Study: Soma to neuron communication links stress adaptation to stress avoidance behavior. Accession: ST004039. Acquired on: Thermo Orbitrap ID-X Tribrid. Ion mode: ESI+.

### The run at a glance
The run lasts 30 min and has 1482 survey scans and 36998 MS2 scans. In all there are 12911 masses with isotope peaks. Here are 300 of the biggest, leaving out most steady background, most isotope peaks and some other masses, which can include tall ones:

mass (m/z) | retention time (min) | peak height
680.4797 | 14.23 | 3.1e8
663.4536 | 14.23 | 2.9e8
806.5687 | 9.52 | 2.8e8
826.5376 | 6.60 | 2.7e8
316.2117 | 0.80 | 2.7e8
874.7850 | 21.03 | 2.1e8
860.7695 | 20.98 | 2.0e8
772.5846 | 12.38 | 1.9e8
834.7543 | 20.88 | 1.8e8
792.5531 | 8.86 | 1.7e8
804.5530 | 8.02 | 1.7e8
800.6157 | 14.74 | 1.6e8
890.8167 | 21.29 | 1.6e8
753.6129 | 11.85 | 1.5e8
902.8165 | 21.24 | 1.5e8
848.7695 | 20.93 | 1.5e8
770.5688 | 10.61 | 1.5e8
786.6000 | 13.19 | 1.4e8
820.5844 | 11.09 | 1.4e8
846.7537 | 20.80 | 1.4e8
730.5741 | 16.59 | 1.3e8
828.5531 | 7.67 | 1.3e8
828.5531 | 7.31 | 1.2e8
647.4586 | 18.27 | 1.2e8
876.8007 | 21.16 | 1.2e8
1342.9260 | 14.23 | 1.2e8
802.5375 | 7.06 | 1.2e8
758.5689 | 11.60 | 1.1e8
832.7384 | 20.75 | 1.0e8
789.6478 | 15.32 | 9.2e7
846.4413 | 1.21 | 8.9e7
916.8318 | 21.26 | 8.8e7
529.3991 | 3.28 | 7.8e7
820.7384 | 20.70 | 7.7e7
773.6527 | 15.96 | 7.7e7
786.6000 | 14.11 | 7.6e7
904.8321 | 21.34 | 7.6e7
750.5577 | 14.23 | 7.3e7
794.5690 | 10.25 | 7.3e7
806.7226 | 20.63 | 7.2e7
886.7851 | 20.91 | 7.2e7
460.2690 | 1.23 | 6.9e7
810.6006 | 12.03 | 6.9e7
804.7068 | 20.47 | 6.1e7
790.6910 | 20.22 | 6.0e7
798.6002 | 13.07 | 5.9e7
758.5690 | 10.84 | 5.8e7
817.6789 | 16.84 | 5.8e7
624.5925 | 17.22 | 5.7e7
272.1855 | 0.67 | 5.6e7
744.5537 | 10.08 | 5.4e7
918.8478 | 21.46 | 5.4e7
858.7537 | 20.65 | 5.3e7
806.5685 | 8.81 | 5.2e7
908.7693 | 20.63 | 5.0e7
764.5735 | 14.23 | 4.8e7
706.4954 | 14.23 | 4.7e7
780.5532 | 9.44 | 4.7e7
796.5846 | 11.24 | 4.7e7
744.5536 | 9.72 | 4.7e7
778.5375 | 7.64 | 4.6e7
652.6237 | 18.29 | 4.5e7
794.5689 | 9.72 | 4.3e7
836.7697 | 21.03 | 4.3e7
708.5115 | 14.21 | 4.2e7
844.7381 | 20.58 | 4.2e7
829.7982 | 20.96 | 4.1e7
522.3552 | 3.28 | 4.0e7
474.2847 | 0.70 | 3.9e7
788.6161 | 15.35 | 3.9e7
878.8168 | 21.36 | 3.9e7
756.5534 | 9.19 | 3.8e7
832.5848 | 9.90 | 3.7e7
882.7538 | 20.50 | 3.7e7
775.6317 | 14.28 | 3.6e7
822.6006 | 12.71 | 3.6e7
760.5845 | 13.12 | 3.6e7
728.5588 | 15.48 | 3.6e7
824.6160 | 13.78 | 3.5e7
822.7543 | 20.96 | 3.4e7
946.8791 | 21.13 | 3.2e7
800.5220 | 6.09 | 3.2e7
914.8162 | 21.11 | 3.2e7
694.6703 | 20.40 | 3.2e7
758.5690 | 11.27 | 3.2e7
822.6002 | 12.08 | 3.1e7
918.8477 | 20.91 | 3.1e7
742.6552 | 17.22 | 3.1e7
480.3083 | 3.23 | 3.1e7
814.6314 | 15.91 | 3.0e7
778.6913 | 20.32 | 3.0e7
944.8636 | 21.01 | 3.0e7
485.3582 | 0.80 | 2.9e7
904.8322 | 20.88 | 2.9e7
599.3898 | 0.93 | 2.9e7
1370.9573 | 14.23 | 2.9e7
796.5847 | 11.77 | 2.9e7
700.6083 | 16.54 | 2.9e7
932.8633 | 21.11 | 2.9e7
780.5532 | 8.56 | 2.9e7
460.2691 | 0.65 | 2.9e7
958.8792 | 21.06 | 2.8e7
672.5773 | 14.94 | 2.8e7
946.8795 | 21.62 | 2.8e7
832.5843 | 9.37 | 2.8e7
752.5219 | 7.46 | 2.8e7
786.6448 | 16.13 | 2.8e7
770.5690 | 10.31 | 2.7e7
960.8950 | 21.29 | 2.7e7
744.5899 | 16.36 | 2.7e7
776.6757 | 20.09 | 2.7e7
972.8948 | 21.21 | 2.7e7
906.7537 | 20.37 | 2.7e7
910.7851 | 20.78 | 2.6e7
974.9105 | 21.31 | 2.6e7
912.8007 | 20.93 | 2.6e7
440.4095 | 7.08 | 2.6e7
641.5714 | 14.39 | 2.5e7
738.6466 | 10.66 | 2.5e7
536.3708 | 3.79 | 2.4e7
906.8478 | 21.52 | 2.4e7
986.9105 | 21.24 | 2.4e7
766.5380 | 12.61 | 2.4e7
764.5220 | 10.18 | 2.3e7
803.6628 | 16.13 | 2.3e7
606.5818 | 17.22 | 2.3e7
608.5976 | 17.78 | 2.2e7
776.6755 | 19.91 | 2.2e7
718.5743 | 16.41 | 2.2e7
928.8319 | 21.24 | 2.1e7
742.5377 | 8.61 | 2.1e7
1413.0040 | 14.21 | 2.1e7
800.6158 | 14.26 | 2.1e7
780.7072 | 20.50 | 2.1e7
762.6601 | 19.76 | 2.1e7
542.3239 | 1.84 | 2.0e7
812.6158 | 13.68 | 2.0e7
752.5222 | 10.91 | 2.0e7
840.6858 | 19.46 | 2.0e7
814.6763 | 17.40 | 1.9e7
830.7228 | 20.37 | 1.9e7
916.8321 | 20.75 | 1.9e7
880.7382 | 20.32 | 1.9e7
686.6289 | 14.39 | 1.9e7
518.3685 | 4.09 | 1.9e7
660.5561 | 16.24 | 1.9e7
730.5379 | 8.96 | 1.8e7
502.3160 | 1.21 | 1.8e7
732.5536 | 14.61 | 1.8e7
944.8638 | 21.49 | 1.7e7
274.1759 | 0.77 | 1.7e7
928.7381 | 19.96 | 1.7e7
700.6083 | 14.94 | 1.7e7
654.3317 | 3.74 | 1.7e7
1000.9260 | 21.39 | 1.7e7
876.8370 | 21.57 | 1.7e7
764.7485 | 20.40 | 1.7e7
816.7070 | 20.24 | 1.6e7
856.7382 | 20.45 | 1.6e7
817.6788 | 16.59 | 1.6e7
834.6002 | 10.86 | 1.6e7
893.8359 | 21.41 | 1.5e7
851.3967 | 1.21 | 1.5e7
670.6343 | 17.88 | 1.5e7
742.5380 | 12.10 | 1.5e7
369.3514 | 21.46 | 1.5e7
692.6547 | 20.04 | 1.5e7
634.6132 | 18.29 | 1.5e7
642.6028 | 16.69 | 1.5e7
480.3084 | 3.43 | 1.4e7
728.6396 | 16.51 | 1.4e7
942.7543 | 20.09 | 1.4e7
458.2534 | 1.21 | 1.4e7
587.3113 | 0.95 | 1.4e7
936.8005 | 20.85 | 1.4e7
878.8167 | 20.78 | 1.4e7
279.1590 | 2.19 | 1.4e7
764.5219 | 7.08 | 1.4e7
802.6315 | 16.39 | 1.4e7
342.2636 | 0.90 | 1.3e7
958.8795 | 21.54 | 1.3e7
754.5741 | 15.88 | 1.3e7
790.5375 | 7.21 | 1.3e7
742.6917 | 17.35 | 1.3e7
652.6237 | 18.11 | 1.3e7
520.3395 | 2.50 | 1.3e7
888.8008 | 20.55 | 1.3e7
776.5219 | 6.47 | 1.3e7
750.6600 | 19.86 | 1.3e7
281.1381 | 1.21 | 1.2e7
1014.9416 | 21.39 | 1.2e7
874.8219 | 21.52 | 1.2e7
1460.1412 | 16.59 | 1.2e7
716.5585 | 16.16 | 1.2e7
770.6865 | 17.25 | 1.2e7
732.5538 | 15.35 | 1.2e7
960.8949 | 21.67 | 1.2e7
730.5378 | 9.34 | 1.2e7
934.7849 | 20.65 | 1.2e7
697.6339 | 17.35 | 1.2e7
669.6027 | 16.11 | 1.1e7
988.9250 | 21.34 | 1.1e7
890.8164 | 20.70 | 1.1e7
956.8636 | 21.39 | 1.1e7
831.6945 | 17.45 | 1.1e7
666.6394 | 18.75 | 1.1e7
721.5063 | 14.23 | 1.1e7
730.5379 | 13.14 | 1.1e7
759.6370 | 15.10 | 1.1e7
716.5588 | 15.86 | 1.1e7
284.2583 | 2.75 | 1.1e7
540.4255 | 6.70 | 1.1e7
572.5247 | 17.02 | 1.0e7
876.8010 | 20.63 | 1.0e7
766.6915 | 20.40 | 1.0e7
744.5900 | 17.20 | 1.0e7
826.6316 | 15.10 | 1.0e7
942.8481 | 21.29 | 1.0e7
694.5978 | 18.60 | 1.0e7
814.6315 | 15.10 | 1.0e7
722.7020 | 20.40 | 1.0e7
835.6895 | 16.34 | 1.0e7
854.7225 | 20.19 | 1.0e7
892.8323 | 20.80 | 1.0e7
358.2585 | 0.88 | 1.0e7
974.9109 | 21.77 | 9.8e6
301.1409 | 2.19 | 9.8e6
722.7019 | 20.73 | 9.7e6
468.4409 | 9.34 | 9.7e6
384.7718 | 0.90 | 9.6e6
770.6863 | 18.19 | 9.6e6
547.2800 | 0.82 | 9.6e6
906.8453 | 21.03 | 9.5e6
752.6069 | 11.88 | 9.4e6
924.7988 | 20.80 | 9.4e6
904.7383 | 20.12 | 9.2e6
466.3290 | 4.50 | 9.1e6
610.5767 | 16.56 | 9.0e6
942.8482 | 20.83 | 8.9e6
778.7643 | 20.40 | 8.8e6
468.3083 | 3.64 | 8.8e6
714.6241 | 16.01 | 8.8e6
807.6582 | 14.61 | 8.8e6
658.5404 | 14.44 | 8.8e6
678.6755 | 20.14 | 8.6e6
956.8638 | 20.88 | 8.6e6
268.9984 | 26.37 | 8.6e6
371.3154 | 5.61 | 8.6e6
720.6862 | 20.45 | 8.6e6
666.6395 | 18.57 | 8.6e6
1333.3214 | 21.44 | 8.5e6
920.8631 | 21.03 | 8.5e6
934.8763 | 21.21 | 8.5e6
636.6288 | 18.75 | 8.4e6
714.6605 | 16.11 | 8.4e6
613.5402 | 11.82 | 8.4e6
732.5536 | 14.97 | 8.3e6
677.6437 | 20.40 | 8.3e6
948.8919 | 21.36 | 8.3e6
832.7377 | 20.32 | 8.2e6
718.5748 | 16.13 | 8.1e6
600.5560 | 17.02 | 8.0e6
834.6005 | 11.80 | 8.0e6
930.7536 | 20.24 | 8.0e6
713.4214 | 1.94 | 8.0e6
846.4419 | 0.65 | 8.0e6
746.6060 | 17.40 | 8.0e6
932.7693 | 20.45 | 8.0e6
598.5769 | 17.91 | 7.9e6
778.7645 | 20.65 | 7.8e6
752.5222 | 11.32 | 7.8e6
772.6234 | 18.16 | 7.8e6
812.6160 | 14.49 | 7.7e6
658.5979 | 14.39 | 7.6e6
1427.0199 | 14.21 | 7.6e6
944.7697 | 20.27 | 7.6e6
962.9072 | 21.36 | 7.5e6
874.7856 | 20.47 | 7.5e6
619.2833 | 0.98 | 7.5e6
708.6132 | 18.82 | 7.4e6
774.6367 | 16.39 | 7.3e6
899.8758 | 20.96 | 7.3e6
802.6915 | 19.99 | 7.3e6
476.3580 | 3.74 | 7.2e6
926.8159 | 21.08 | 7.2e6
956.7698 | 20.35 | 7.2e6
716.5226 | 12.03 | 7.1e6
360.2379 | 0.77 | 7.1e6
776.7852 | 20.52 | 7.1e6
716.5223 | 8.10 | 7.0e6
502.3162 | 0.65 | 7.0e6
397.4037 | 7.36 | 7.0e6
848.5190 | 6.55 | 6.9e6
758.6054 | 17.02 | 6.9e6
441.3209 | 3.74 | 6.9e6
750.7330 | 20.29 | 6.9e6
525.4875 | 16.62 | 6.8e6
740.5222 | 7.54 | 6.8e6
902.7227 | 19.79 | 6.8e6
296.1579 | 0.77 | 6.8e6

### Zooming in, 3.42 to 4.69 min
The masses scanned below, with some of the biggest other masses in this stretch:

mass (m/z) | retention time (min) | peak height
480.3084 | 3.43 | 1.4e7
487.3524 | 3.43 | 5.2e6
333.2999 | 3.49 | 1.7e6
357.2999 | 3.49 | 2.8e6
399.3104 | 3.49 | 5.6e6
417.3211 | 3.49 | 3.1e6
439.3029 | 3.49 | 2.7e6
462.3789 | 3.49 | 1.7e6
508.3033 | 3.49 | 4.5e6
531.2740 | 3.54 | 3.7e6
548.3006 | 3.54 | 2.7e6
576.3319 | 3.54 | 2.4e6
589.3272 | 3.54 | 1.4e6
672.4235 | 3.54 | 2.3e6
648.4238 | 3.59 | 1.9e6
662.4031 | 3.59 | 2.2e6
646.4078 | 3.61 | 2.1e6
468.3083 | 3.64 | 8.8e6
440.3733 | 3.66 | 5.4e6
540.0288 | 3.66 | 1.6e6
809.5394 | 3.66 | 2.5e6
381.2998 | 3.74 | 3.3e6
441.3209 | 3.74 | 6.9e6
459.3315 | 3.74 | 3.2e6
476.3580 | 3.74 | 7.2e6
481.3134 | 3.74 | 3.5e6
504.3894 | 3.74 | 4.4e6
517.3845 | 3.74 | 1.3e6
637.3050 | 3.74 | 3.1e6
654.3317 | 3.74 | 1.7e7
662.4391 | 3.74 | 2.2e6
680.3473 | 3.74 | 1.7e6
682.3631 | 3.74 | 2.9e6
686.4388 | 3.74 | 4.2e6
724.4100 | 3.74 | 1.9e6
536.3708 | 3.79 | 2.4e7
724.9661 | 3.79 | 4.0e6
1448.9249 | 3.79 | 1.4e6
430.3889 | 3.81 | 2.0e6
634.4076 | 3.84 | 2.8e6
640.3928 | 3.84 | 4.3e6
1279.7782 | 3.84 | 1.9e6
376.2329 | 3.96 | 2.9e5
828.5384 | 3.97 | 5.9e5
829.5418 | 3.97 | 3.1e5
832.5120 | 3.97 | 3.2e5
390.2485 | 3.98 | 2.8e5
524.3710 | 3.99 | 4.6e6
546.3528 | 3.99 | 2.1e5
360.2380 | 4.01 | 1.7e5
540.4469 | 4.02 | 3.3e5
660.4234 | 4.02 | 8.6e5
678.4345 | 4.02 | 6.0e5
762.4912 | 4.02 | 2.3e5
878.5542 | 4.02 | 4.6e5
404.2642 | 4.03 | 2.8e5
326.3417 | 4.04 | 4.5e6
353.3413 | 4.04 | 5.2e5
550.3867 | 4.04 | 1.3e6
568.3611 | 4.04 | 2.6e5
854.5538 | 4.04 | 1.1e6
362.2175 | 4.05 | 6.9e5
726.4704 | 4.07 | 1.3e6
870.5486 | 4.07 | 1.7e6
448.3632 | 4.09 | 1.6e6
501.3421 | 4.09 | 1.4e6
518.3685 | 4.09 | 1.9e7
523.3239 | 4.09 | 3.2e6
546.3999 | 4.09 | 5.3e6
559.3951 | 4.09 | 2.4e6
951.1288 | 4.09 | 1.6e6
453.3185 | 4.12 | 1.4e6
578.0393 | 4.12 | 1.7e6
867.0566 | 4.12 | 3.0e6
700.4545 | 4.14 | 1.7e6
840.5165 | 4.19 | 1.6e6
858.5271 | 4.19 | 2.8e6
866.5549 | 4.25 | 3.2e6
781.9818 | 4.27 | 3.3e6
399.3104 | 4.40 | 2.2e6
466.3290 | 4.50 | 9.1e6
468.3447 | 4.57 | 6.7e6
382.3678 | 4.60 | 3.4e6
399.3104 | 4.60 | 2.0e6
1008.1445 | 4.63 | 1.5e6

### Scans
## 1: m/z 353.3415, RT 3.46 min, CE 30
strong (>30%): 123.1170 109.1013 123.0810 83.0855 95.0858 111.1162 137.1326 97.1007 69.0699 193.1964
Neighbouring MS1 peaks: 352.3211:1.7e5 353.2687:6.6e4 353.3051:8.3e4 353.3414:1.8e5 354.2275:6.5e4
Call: Peaks explained: 123.1170 C9H15+, 123.0810 C8H11O+, 109.1013 C8H13+, 83.0855 C6H11+. Ion C23H45O2+, likely [M+H]+ of C23H44O2; structure open. (p = 0.72) The spectrum may be mixed.

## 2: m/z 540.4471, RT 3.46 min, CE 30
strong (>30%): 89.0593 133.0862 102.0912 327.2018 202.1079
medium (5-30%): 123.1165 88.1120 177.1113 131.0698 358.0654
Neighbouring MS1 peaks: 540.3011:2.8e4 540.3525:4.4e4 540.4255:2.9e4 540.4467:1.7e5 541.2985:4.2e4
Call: The ion is C28H62NO8+. (p = 0.97) Class: Organooxygen compounds. This scan alone may not settle the call.

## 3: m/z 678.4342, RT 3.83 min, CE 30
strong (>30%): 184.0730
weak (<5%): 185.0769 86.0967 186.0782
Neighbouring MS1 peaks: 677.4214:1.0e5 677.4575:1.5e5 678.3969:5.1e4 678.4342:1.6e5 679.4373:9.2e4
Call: Tentatively the lipid PC 26:2;O2 (C34H64NO10P, [M+H]+). (p = 0.70)

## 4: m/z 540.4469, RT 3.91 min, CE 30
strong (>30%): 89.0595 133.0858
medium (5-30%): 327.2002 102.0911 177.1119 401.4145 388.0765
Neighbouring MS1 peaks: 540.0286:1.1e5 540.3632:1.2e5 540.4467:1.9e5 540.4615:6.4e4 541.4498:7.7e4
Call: The ion is C28H62NO8+. (p = 0.98) Class: Organooxygen compounds.

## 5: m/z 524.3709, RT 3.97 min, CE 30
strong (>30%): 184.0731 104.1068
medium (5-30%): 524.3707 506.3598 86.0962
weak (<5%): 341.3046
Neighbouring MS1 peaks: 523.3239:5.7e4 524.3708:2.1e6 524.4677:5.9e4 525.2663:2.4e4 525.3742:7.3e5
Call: Peaks explained: 506.3598 C26H53NO6P+, 184.0731 C5H15NO4P+, 104.1068 C5H14NO+. [M+H]+ of LPC 18:0, C26H54NO7P (rule-based lipid annotation).

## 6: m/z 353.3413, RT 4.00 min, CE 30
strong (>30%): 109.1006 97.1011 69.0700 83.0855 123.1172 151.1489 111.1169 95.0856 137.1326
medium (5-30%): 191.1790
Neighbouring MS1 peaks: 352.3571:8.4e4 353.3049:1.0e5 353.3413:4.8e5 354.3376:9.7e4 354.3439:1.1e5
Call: Fragment formulas: 109.1006 C8H13+, 97.1011 C7H13+, 69.0700 C5H9+. Ion C23H45O2+, likely [M+H]+ of C23H44O2; structure open. (p = 0.86)

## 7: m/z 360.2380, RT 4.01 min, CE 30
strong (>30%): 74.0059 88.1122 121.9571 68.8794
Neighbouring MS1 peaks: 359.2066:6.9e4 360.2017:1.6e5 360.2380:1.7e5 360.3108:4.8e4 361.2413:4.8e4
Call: Tentative composition C18H34NO6+. This scan alone may not settle the call. Some main peaks are unassigned, so the spectrum may be mixed. The spectrum may be mixed.

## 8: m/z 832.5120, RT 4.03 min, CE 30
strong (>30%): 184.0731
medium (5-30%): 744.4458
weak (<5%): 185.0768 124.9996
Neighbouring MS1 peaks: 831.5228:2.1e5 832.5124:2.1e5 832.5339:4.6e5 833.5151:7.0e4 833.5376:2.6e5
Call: Tentative composition C44H76NNaO10P+. Another ion of the same compound would help confirm this. (p = 0.60) The spectrum may be mixed.

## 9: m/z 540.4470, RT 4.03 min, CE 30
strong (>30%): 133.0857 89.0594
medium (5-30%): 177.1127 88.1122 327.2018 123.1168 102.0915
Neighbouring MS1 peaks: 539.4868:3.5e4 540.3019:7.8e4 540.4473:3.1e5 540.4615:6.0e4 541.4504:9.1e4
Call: The ion is C28H62NO8+. (p = 0.98) Class: Organooxygen compounds.

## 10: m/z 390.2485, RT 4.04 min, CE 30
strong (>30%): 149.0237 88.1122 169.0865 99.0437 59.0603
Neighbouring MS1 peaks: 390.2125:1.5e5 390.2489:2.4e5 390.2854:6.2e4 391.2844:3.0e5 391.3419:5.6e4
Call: Tentative composition C19H36NO7+. This scan alone may not settle the call. (p = 0.77) The spectrum may be mixed.

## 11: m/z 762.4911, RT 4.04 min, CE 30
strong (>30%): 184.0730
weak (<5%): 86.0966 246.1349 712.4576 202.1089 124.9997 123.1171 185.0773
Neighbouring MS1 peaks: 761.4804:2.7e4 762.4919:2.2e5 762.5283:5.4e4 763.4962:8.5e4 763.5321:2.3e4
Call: Tentative composition C39H73NO11P+. Another ion of the same compound would help confirm this. (p = 0.60)

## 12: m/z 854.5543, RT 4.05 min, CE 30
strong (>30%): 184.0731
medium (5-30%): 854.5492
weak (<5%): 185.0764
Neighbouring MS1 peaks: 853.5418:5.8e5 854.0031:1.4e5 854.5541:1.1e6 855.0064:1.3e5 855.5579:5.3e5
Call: Tentative composition C46H81NO11P+. (p = 0.72)

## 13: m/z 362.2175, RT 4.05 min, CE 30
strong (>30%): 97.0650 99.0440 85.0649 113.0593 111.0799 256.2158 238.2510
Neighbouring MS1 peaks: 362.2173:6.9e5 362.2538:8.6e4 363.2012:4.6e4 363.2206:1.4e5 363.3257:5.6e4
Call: Tentatively [6-oxo-6-(2-prop-2-enoyloxyethoxy)hexyl] 6-hydroxyhexanoate, C=CC(=O)OCCOC(=O)CCCCCOC(=O)CCCCCO (C17H28O7, [M+NH4]+). This scan alone may not settle the call. (p = 0.59).
Ranked candidates for C17H28O7 [M+NH4]+:
- [6-oxo-6-(2-prop-2-enoyloxyethoxy)hexyl] 6-hydroxyhexanoate, C=CC(=O)OCCOC(=O)CCCCCOC(=O)CCCCCO, p=0.59
- none of these, p=0.41

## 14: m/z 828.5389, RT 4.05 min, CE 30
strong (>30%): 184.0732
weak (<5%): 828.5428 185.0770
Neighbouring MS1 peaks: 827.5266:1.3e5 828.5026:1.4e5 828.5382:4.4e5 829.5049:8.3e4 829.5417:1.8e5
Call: [M+H]+ of C44H78NO11P; a weak lead is CCCCCC=CCC1C(=CC2OC2CCCC(=O)OC(COC(=O)CCCCCCCCCCCCCCC)COP(=O)([O-])OCC[N+](C)(C)C)C(=O)CC1O or something close to it. (p = 0.50). Class: Glycerophospholipids.
Ranked candidates for C44H78NO11P [M+H]+:
- CCCCCC=CCC1C(=CC2OC2CCCC(=O)OC(COC(=O)CCCCCCCCCCCCCCC)COP(=O)([O-])OCC[N+](C)(C)C)C(=O)CC1O, p=0.41
- CCCCCCC=CCCCCCCCC(=O)OCC(COP(=O)([O-])OCC[N+](C)(C)C)OC(=O)CCCC=CCC1C(=O)CC(O)C1C=CC(O)CCCCC, p=0.03
- none of these, p=0.56

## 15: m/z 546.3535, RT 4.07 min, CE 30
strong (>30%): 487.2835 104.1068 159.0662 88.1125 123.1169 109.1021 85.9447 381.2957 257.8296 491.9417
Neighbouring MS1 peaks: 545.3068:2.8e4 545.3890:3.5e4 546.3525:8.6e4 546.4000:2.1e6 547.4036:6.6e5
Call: Elutes with scan 5, and the two masses fit one molecule, C26H54NO7P, as [M+H]+ there and [M+Na]+ here. That would make the ion C26H54NNaO7P+.

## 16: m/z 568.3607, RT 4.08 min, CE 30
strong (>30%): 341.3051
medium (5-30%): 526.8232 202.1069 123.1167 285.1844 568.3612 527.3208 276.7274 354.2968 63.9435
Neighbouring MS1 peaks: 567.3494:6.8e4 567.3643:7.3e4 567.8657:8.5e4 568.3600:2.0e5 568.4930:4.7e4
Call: By mass alone: 123.1167 C9H15+. Ranked ion formulas (unconfirmed): C27H55NO9P+, score 0.44.

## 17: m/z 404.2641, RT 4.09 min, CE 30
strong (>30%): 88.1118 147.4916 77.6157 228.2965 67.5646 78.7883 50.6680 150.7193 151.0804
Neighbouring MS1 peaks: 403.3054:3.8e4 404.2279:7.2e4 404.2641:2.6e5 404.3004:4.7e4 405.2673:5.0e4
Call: Tentative composition C20H38NO7+. This scan alone may not settle the call. Some main peaks are unassigned, so the spectrum may be mixed.

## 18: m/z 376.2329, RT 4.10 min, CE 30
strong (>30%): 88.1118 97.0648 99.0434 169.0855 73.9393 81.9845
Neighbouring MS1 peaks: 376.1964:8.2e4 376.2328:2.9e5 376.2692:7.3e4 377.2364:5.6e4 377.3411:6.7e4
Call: Tentative composition C18H34NO7+. This scan alone may not settle the call. (p = 0.84)

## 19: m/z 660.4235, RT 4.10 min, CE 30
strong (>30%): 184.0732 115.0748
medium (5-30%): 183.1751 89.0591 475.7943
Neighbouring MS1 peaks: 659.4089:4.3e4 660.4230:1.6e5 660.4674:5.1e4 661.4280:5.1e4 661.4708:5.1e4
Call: Ranked ion formulas (unconfirmed): C34H63NO9P+, score 0.72. Assuming C34H63NO9P+: fragments: 184.0732 C5H15NO4P+, 115.0748 C6H11O2+.

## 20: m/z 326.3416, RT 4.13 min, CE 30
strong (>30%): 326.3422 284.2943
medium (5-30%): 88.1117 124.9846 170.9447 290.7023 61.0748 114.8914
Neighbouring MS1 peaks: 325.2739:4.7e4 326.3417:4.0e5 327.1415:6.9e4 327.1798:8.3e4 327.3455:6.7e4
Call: Mass differences fit C3H6 to 284.2943. Fragment formulas: 284.2943 C18H38NO+, 88.1117 C5H14N+. Tentative composition C21H44NO+. (p = 0.85)

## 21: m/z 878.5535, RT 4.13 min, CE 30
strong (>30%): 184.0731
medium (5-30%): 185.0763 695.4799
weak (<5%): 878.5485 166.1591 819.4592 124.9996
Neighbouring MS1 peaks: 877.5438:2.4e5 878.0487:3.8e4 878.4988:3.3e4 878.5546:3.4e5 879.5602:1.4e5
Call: Assigned product ions: 695.4799 C43H68O5P+, 184.0731 C5H15NO4P+. Tentative composition C48H81NO11P+. (p = 0.58)

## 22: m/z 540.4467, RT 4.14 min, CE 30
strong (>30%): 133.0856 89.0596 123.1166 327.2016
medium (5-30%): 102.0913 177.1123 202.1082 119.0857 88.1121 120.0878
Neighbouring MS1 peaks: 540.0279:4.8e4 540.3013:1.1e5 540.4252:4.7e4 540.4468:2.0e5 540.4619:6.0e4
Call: The ion is C28H62NO8+. (p = 0.97) Class: Organooxygen compounds. This scan alone may not settle the call. The spectrum may be mixed.

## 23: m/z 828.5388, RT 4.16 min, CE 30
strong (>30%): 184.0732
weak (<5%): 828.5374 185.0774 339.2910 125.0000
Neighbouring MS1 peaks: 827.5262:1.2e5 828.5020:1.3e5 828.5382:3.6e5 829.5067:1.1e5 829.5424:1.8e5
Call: [M+H]+ of C44H78NO11P; a weak lead is CCCCCC=CCC1C(=CC2OC2CCCC(=O)OC(COC(=O)CCCCCCCCCCCCCCC)COP(=O)([O-])OCC[N+](C)(C)C)C(=O)CC1O or something close to it. (p = 0.50). Class: Glycerophospholipids.
Ranked candidates for C44H78NO11P [M+H]+:
- CCCCCC=CCC1C(=CC2OC2CCCC(=O)OC(COC(=O)CCCCCCCCCCCCCCC)COP(=O)([O-])OCC[N+](C)(C)C)C(=O)CC1O, p=0.41
- CCCCCCC=CCCCCCCCC(=O)OCC(COP(=O)([O-])OCC[N+](C)(C)C)OC(=O)CCCC=CCC1C(=O)CC(O)C1C=CC(O)CCCCC, p=0.03
- none of these, p=0.56

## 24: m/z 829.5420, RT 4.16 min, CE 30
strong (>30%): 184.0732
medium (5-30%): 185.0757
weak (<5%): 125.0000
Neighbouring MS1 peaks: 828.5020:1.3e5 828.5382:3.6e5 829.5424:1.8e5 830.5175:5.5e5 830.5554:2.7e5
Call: Tentative composition C44H79NO11P+. (p = 0.74) Class: Glycerophospholipids. What was isolated is the M+1 isotope of that ion.

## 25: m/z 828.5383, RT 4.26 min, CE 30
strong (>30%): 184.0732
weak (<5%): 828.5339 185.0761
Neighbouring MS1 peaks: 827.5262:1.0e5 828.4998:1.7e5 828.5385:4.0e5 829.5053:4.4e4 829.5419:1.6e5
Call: [M+H]+ of C44H78NO11P; a weak lead is CCCCCC=CCC1C(=CC2OC2CCCC(=O)OC(COC(=O)CCCCCCCCCCCCCCC)COP(=O)([O-])OCC[N+](C)(C)C)C(=O)CC1O or something close to it. (p = 0.50). Class: Glycerophospholipids.
Ranked candidates for C44H78NO11P [M+H]+:
- CCCCCC=CCC1C(=CC2OC2CCCC(=O)OC(COC(=O)CCCCCCCCCCCCCCC)COP(=O)([O-])OCC[N+](C)(C)C)C(=O)CC1O, p=0.41
- CCCCCCC=CCCCCCCCC(=O)OCC(COP(=O)([O-])OCC[N+](C)(C)C)OC(=O)CCCC=CCC1C(=O)CC(O)C1C=CC(O)CCCCC, p=0.03
- none of these, p=0.56

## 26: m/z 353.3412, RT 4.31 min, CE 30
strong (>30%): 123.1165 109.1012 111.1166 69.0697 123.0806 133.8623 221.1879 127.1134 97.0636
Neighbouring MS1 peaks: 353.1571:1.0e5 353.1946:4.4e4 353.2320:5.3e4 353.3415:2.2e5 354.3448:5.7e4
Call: Assigned product ions: 123.1165 C9H15+, 109.1012 C8H13+. Tentative composition C23H45O2+. (p = 0.81) The spectrum may be mixed.

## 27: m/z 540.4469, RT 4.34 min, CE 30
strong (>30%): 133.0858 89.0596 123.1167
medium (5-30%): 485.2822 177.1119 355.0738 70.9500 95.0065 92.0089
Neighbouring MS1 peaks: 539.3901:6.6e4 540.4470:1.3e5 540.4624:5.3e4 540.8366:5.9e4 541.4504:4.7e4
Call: [M+NH4]+ of C28H58O8; a weak lead is CCCCCCCCCCCCCCOCCOCCOCCOCCOCCOCCOCCO or something close to it. (p = 0.51) Class: Organooxygen compounds. The spectrum may be mixed.
Ranked candidates for C28H58O8 [M+NH4]+:
- CCCCCCCCCCCCCCOCCOCCOCCOCCOCCOCCOCCO, p=0.33
- none of these, p=0.67

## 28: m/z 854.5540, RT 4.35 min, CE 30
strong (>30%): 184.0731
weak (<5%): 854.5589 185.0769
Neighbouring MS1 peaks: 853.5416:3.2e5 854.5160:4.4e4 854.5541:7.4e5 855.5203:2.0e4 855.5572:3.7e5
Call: Tentative composition C46H81NO11P+. (p = 0.72)

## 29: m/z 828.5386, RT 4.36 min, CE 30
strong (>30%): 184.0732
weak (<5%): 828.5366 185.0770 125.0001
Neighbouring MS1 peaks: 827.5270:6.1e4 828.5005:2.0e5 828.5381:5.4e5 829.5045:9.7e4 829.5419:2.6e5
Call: [M+H]+ of C44H78NO11P; a weak lead is CCCCCC=CCC1C(=CC2OC2CCCC(=O)OC(COC(=O)CCCCCCCCCCCCCCC)COP(=O)([O-])OCC[N+](C)(C)C)C(=O)CC1O or something close to it. (p = 0.50). Class: Glycerophospholipids.
Ranked candidates for C44H78NO11P [M+H]+:
- CCCCCC=CCC1C(=CC2OC2CCCC(=O)OC(COC(=O)CCCCCCCCCCCCCCC)COP(=O)([O-])OCC[N+](C)(C)C)C(=O)CC1O, p=0.41
- CCCCCCC=CCCCCCCCC(=O)OCC(COP(=O)([O-])OCC[N+](C)(C)C)OC(=O)CCCC=CCC1C(=O)CC(O)C1C=CC(O)CCCCC, p=0.03
- none of these, p=0.56

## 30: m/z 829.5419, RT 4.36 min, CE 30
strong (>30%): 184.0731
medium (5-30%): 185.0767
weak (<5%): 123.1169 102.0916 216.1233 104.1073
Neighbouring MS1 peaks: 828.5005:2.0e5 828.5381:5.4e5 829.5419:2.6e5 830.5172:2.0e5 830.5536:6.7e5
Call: Tentative composition C44H79NO11P+. (p = 0.74) Class: Glycerophospholipids. What was isolated is the M+1 isotope of that ion.

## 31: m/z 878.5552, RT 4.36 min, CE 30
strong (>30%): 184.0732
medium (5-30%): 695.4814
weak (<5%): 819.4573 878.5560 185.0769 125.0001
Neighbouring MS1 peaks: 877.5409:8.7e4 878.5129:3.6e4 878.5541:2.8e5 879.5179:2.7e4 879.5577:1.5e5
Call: Tentative composition C48H81NO11P+. (p = 0.58)

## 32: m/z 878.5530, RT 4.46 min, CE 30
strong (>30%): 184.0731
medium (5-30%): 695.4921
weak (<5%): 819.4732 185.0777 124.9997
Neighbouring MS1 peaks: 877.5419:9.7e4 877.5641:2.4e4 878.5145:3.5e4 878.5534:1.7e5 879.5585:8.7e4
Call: Tentative composition C48H81NO11P+. (p = 0.58)

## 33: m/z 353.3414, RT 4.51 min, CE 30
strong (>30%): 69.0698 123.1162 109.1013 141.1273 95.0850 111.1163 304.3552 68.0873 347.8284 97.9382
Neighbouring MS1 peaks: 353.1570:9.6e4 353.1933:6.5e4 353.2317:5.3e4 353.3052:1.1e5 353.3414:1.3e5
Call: Assigned product ions: 141.1273 C9H17O+, 123.1162 C9H15+, 109.1013 C8H13+, 69.0698 C5H9+. Tentative composition C23H45O2+. (p = 0.83) The spectrum may be mixed.

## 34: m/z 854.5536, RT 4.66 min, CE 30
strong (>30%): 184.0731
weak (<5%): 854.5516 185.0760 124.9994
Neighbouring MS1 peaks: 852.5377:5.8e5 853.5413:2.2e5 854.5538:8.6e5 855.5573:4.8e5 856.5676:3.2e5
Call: Tentative composition C46H81NO11P+. (p = 0.72)

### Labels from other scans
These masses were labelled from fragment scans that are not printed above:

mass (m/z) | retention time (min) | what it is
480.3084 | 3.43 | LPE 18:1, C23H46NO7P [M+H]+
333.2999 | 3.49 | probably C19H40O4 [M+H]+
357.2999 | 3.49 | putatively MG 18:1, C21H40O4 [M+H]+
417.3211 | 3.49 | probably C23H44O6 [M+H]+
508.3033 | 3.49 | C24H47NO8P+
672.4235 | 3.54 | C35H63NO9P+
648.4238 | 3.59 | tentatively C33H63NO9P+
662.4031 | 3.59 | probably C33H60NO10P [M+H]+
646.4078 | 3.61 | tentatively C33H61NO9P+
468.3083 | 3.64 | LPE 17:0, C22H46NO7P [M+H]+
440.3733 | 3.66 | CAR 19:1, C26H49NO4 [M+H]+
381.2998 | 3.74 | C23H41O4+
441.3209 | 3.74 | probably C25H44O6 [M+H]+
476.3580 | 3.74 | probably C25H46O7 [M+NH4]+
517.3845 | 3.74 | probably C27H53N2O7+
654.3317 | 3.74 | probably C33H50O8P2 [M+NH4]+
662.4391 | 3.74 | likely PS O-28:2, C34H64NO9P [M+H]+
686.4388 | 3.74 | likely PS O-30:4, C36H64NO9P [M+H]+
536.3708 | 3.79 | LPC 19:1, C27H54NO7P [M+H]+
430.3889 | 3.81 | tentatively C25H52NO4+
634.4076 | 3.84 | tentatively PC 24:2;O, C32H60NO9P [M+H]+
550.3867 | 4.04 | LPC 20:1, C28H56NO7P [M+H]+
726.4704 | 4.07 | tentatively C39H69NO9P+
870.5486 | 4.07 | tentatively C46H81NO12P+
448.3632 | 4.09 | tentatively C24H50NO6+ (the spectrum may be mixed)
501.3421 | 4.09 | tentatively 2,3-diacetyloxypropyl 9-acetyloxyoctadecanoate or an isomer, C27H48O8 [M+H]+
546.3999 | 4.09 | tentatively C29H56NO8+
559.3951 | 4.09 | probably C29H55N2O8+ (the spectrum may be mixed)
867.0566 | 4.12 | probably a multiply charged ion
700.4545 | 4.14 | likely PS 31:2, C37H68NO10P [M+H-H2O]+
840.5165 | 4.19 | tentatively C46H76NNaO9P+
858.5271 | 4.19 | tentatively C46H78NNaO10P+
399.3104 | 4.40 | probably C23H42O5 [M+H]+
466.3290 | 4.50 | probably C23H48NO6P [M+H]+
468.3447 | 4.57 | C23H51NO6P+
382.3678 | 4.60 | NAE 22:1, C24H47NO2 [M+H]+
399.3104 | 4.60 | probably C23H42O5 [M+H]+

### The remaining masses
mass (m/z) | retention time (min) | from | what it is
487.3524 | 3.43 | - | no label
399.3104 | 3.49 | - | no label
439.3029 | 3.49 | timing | probably [M+Na]+ of the molecule that gives 417.3211 (C23H44O6)
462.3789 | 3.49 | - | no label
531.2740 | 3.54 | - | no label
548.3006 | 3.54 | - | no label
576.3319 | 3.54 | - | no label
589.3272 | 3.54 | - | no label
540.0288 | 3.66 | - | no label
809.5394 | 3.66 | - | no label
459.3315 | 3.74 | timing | probably [M+H]+ of the molecule that gives 476.3580 (C25H46O7)
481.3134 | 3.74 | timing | probably [M+Na]+ of the molecule that gives 476.3580 (C25H46O7)
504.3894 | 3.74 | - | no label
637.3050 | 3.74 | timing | probably [M+H]+ of the molecule that gives 654.3317 (C33H50O8P2)
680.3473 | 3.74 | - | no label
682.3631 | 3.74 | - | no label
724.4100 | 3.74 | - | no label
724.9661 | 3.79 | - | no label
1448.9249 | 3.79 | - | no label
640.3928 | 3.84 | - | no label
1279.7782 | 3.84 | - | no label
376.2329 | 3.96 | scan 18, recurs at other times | tentatively C18H34NO7+ (perhaps background, or a peak's tail)
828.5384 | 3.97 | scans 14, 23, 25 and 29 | tentatively CCCCCC=CCC1C(=CC2OC2CCCC(=O)OC(COC(=O)CCCCCCCCCCCCCCC)COP(=O)([O-])OCC[N+](C)(C)C)C(=O)CC1O or an isomer, C44H78NO11P [M+H]+
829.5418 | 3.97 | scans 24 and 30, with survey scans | probably an isotope peak of 828.5384
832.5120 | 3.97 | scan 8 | tentatively C44H76NNaO10P+ (the spectrum may be mixed)
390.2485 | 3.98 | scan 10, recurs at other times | tentatively C19H36NO7+ (the spectrum may be mixed) (perhaps background, or a peak's tail)
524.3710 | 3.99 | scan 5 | LPC 18:0, C26H54NO7P [M+H]+
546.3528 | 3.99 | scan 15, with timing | probably [M+Na]+ of the molecule that gives 524.3710 (LPC 18:0)
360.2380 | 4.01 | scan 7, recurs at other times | tentatively C18H34NO6+ (the spectrum may be mixed) (perhaps background, or a peak's tail)
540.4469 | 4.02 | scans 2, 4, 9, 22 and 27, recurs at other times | tentatively CCCCCCCCCCCCCCOCCOCCOCCOCCOCCOCCOCCO or an isomer, C28H58O8 [M+NH4]+ (the spectrum may be mixed), usually a lab contaminant (perhaps background, or a peak's tail)
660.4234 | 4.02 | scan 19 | no label
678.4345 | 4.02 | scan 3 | tentatively PC 26:2;O2, C34H64NO10P [M+H]+
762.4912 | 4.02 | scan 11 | tentatively C39H73NO11P+
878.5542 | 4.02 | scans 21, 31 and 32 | tentatively C48H81NO11P+
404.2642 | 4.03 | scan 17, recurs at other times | tentatively C20H38NO7+ (the spectrum may be mixed) (perhaps background, or a peak's tail)
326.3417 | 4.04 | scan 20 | tentatively C21H44NO+
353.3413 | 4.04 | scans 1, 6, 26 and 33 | probably C23H44O2 [M+H]+ (the spectrum may be mixed)
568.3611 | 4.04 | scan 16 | no label
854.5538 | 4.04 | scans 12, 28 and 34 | tentatively C46H81NO11P+
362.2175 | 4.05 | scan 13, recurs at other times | tentatively [6-oxo-6-(2-prop-2-enoyloxyethoxy)hexyl] 6-hydroxyhexanoate, C17H28O7 [M+NH4]+, usually a lab contaminant (perhaps background, or a peak's tail)
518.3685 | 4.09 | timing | probably [M+NH4]+ of the molecule that gives 501.3421 (C27H48O8)
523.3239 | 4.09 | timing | probably [M+Na]+ of the molecule that gives 501.3421 (C27H48O8)
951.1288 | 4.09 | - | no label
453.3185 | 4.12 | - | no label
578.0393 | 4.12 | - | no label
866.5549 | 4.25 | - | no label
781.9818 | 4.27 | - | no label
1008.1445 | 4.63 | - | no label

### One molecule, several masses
- At 3.49 min, 2 masses probably come from one molecule, C23H44O6: 417.3211 [M+H]+ and 439.3029 [M+Na]+.
- At 3.74 min, 2 masses probably come from one molecule, C33H50O8P2: 654.3317 [M+NH4]+ and 637.3050 [M+H]+.
- At 3.74 min, 3 masses probably come from one molecule, C25H46O7: 476.3580 [M+NH4]+, 459.3315 [M+H]+ and 481.3134 [M+Na]+.
- At 3.99 min, 2 masses probably come from one molecule, LPC 18:0 (C26H54NO7P): 524.3710 [M+H]+ and 546.3528 [M+Na]+.
- At 4.09 min, 3 masses probably come from one molecule, tentatively 2,3-diacetyloxypropyl 9-acetyloxyoctadecanoate or an isomer (C27H48O8): 501.3421 [M+H]+, 523.3239 [M+Na]+ and 518.3685 [M+NH4]+.